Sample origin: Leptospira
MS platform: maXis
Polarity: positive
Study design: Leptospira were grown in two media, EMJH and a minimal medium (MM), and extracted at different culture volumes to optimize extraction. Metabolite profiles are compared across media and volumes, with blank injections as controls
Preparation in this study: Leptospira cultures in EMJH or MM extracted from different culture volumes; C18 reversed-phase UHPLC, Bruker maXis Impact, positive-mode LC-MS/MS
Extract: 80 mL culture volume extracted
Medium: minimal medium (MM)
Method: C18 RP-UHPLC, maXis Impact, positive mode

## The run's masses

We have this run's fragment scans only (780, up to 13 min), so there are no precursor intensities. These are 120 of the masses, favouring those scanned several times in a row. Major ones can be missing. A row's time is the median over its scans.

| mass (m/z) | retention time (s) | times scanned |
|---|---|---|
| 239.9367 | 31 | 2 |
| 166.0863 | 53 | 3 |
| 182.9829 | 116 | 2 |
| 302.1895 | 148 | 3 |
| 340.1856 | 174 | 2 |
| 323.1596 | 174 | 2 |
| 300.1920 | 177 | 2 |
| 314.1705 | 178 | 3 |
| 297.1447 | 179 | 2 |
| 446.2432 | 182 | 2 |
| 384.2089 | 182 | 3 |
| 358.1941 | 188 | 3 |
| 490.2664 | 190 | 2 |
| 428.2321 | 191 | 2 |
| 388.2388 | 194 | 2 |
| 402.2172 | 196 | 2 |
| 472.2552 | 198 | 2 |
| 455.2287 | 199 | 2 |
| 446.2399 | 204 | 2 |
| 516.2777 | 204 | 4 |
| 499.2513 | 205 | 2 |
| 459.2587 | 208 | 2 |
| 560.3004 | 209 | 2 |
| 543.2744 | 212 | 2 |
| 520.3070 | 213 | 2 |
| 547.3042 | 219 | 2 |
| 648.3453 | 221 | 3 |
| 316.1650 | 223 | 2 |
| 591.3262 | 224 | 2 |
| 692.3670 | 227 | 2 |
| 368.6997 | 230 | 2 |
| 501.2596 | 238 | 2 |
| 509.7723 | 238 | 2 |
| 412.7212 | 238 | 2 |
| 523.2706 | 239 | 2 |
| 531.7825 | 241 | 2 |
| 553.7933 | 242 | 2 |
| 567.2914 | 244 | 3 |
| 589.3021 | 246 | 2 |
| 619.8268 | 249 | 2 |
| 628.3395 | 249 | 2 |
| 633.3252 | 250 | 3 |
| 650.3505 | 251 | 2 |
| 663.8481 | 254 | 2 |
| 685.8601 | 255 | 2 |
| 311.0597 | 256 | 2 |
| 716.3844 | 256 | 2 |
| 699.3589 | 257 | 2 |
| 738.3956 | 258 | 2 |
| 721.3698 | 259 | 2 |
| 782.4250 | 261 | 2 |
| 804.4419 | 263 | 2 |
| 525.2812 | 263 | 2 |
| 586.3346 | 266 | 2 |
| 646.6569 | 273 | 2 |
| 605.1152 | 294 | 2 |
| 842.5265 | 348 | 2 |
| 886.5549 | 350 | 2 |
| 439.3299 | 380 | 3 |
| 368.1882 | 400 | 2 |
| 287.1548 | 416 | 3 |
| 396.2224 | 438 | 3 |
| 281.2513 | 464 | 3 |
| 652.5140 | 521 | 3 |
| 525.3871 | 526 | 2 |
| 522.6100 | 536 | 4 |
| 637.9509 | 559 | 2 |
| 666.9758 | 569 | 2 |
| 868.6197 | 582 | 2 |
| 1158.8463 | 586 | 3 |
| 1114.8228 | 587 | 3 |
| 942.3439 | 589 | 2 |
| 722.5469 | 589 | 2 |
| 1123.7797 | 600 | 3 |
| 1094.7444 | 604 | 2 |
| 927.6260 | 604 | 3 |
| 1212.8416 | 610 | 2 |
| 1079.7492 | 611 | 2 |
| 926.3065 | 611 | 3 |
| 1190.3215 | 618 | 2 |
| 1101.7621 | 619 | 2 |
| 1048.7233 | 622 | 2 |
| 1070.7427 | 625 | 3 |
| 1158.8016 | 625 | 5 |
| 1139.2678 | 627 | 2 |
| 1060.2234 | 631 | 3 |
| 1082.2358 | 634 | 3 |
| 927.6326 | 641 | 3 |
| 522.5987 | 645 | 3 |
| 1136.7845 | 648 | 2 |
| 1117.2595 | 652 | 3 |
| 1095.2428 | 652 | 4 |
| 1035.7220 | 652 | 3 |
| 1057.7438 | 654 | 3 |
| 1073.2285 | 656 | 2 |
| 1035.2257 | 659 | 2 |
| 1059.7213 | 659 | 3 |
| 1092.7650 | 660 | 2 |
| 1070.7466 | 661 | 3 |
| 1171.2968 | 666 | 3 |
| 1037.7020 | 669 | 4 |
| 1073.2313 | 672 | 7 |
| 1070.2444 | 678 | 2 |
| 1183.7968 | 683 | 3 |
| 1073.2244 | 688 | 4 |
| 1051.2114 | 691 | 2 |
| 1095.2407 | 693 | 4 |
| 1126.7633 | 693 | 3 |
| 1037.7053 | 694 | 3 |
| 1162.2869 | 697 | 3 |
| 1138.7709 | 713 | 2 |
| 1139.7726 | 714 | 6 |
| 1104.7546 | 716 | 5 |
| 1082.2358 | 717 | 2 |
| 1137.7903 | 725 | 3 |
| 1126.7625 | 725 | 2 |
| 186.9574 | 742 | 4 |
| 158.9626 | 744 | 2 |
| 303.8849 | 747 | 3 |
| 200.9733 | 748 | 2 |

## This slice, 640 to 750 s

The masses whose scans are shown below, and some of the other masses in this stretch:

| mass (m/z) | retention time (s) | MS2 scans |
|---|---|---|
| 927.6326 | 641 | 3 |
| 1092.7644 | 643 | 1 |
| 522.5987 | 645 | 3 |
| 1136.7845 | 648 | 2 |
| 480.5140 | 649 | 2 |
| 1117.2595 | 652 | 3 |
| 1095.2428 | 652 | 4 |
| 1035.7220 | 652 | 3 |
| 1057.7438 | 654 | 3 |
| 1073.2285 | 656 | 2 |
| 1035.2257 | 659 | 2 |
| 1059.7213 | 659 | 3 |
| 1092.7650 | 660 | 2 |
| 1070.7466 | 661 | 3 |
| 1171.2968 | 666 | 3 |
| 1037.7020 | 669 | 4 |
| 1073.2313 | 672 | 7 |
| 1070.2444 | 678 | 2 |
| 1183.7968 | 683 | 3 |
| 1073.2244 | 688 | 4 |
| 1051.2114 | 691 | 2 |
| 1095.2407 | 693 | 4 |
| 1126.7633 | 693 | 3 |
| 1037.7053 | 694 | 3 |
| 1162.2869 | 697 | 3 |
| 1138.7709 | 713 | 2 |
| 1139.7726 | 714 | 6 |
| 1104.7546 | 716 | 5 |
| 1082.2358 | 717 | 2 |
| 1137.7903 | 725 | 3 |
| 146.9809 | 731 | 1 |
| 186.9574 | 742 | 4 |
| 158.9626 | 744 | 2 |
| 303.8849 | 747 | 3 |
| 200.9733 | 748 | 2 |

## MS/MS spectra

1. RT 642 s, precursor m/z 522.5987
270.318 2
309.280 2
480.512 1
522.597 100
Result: Best ion formula, uncertain: C36H76N+.

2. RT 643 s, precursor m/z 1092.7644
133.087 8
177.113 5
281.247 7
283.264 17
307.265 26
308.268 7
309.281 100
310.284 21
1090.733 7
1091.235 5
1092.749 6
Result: [M+NH4]+ of C54H106O20; a weak lead is CCCCCCCCC=CCCCCCCCC(=O)OCCOCCOCCOCCOCCOCCOCCOCCOCCOCCOCCOCCOCCOCCOCCOCCOCCOCCO or something close to it. Confidence 0.67.
Fragment ions: m/z 309.281 C20H37O2+ | m/z 307.265 C20H35O2+ | m/z 283.264 C18H35O2+ | m/z 281.247 C18H33O2+ | m/z 177.113 C8H17O4+

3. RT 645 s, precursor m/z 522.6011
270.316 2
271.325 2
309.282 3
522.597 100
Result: Best ion formula, uncertain: C36H76N+. This scan alone may not settle the call.

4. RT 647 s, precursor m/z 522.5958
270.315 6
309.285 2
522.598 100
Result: Best ion formula, uncertain: C36H76N+. This scan alone may not settle the call. Confidence 0.77.
Fragment ions: m/z 522.598 C36H76N+ (precursor) | m/z 270.315 C18H40N+

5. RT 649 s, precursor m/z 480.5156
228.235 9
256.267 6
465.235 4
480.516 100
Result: Best ion formula, uncertain: C32H66NO+. Confidence 0.72.
Fragment ions: m/z 480.516 C32H66NO+ (precursor) | m/z 256.267 C16H34NO+ | m/z 228.235 C14H30NO+
Candidates for C32H65NO [M+H]+, with the chance of each: 0.36 N-octadecyltetradecanamide, CCCCCCCCCCCCCCCCCCNC(=O)CCCCCCCCCCCCC | 0.11 N-hexadecylhexadecanamide, CCCCCCCCCCCCCCCCNC(=O)CCCCCCCCCCCCCCC | 0.53 something else

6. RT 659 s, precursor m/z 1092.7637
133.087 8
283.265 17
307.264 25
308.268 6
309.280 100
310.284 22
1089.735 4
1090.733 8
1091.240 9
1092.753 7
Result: [M+NH4]+ of C54H106O20; a weak lead is CCCCCCCCC=CCCCCCCCC(=O)OCCOCCOCCOCCOCCOCCOCCOCCOCCOCCOCCOCCOCCOCCOCCOCCOCCOCCO or something close to it. Confidence 0.67.
Fragment ions: m/z 1092.753 C54H110NO20+ (precursor) | m/z 309.280 C20H37O2+ | m/z 307.264 C20H35O2+ | m/z 283.265 C18H35O2+

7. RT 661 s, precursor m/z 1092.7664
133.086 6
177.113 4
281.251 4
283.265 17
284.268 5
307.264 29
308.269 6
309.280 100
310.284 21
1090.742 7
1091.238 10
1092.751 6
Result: [M+NH4]+ of C54H106O20; a weak lead is CCCCCCCCC=CCCCCCCCC(=O)OCCOCCOCCOCCOCCOCCOCCOCCOCCOCCOCCOCCOCCOCCOCCOCCOCCOCCO or something close to it. Confidence 0.67.
Fragment ions: m/z 1092.751 C54H110NO20+ (precursor) | m/z 309.280 C20H37O2+ | m/z 307.264 C20H35O2+ | m/z 283.265 C18H35O2+ | m/z 281.251 C18H33O2+ | m/z 177.113 C8H17O4+

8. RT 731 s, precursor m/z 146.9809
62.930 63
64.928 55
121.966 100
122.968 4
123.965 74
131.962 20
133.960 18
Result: Likely inorganic or metal-containing ion. Confidence 0.80.

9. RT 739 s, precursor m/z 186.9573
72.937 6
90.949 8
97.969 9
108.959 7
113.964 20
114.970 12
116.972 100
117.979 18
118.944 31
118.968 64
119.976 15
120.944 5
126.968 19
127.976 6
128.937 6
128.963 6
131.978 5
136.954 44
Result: Likely inorganic or metal-containing ion. Confidence 0.80.

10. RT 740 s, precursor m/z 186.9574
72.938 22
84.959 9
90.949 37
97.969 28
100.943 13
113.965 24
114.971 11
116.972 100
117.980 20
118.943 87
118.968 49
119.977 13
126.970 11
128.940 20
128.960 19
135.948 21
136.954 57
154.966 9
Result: Likely inorganic or metal-containing ion. Confidence 0.80.

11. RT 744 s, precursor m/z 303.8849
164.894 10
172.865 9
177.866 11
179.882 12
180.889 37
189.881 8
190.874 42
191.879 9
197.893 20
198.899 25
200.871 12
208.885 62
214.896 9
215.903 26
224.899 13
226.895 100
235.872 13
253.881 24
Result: Likely inorganic or metal-containing ion. Confidence 0.80.

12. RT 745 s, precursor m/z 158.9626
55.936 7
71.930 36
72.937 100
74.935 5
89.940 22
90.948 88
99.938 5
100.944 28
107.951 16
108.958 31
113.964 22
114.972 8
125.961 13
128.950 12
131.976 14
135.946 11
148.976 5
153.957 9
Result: Likely salt cluster ion. Confidence 0.80.

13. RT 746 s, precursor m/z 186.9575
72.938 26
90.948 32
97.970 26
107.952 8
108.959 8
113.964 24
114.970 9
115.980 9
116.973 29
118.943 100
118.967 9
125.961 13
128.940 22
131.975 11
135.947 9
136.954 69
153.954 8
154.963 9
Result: Likely inorganic or metal-containing ion. Confidence 0.80.

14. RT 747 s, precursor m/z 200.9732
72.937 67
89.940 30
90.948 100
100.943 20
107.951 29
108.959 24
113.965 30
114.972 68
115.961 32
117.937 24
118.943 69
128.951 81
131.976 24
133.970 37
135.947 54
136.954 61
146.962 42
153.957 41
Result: Likely inorganic or metal-containing ion. Confidence 0.80.

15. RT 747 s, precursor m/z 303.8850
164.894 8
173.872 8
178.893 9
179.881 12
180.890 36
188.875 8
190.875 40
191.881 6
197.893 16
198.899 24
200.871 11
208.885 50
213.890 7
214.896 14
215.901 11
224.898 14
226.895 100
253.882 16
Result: Likely inorganic or metal-containing ion. Confidence 0.80.

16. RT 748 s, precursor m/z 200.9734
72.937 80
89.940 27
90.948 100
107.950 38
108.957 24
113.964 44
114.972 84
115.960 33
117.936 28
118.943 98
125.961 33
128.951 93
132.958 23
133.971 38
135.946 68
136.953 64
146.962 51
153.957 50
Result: Likely inorganic or metal-containing ion. This scan alone may not settle the call. Confidence 0.78.

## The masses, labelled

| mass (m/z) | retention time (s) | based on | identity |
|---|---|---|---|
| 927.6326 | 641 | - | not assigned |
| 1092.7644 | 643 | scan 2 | tentatively CCCCCCCCC=CCCCCCCCC(=O)OCCOCCOCCOCCOCCOCCOCCOCCOCCOCCOCCOCCOCCOCCOCCOCCOCCOCCO or an isomer, C54H106O20 [M+NH4]+, usually a lab contaminant |
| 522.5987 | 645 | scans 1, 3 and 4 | tentatively C36H76N+ |
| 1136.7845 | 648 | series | likely a PEG-type polymer or detergent, in a series with steps of C2H4O |
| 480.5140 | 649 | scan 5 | tentatively C32H66NO+ |
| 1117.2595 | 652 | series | likely a PEG-type polymer or detergent, in a series with steps of C2H4O |
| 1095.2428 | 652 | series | likely a PEG-type polymer or detergent, in a series with steps of C2H4O |
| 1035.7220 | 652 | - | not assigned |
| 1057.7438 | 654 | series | likely a PEG-type polymer or detergent, in a series with steps of C2H4O |
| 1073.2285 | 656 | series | likely a PEG-type polymer or detergent, in a series with steps of C2H4O |
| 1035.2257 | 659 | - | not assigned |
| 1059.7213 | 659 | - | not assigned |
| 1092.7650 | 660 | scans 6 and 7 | tentatively CCCCCCCCC=CCCCCCCCC(=O)OCCOCCOCCOCCOCCOCCOCCOCCOCCOCCOCCOCCOCCOCCOCCOCCOCCOCCO or an isomer, C54H106O20 [M+NH4]+, usually a lab contaminant |
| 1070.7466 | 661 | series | likely a PEG-type polymer or detergent, in a series with steps of C2H4O |
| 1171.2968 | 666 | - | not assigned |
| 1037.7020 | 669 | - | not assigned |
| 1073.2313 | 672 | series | likely a PEG-type polymer or detergent, in a series with steps of C2H4O |
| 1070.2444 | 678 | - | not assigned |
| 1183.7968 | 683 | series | likely a PEG-type polymer or detergent, in a series with steps of C2H4O |
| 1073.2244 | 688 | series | likely a PEG-type polymer or detergent, in a series with steps of C2H4O |
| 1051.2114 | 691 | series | likely a PEG-type polymer or detergent, in a series with steps of C2H4O |
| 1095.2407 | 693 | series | likely a PEG-type polymer or detergent, in a series with steps of C2H4O |
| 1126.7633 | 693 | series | likely a PEG-type polymer or detergent, in a series with steps of C2H4O |
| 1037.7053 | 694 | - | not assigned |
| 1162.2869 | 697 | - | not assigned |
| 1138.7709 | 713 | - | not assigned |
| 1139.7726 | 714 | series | likely a PEG-type polymer or detergent, in a series with steps of C2H4O |
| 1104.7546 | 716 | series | likely a PEG-type polymer or detergent, in a series with steps of C2H4O |
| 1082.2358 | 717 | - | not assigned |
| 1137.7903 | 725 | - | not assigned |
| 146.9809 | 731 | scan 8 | probably an inorganic or metal-containing ion |
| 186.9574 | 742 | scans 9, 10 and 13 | probably an inorganic or metal-containing ion |
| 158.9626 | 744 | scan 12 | probably a salt cluster ion |
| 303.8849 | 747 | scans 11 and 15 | probably an inorganic or metal-containing ion |
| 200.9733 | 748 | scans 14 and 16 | probably an inorganic or metal-containing ion |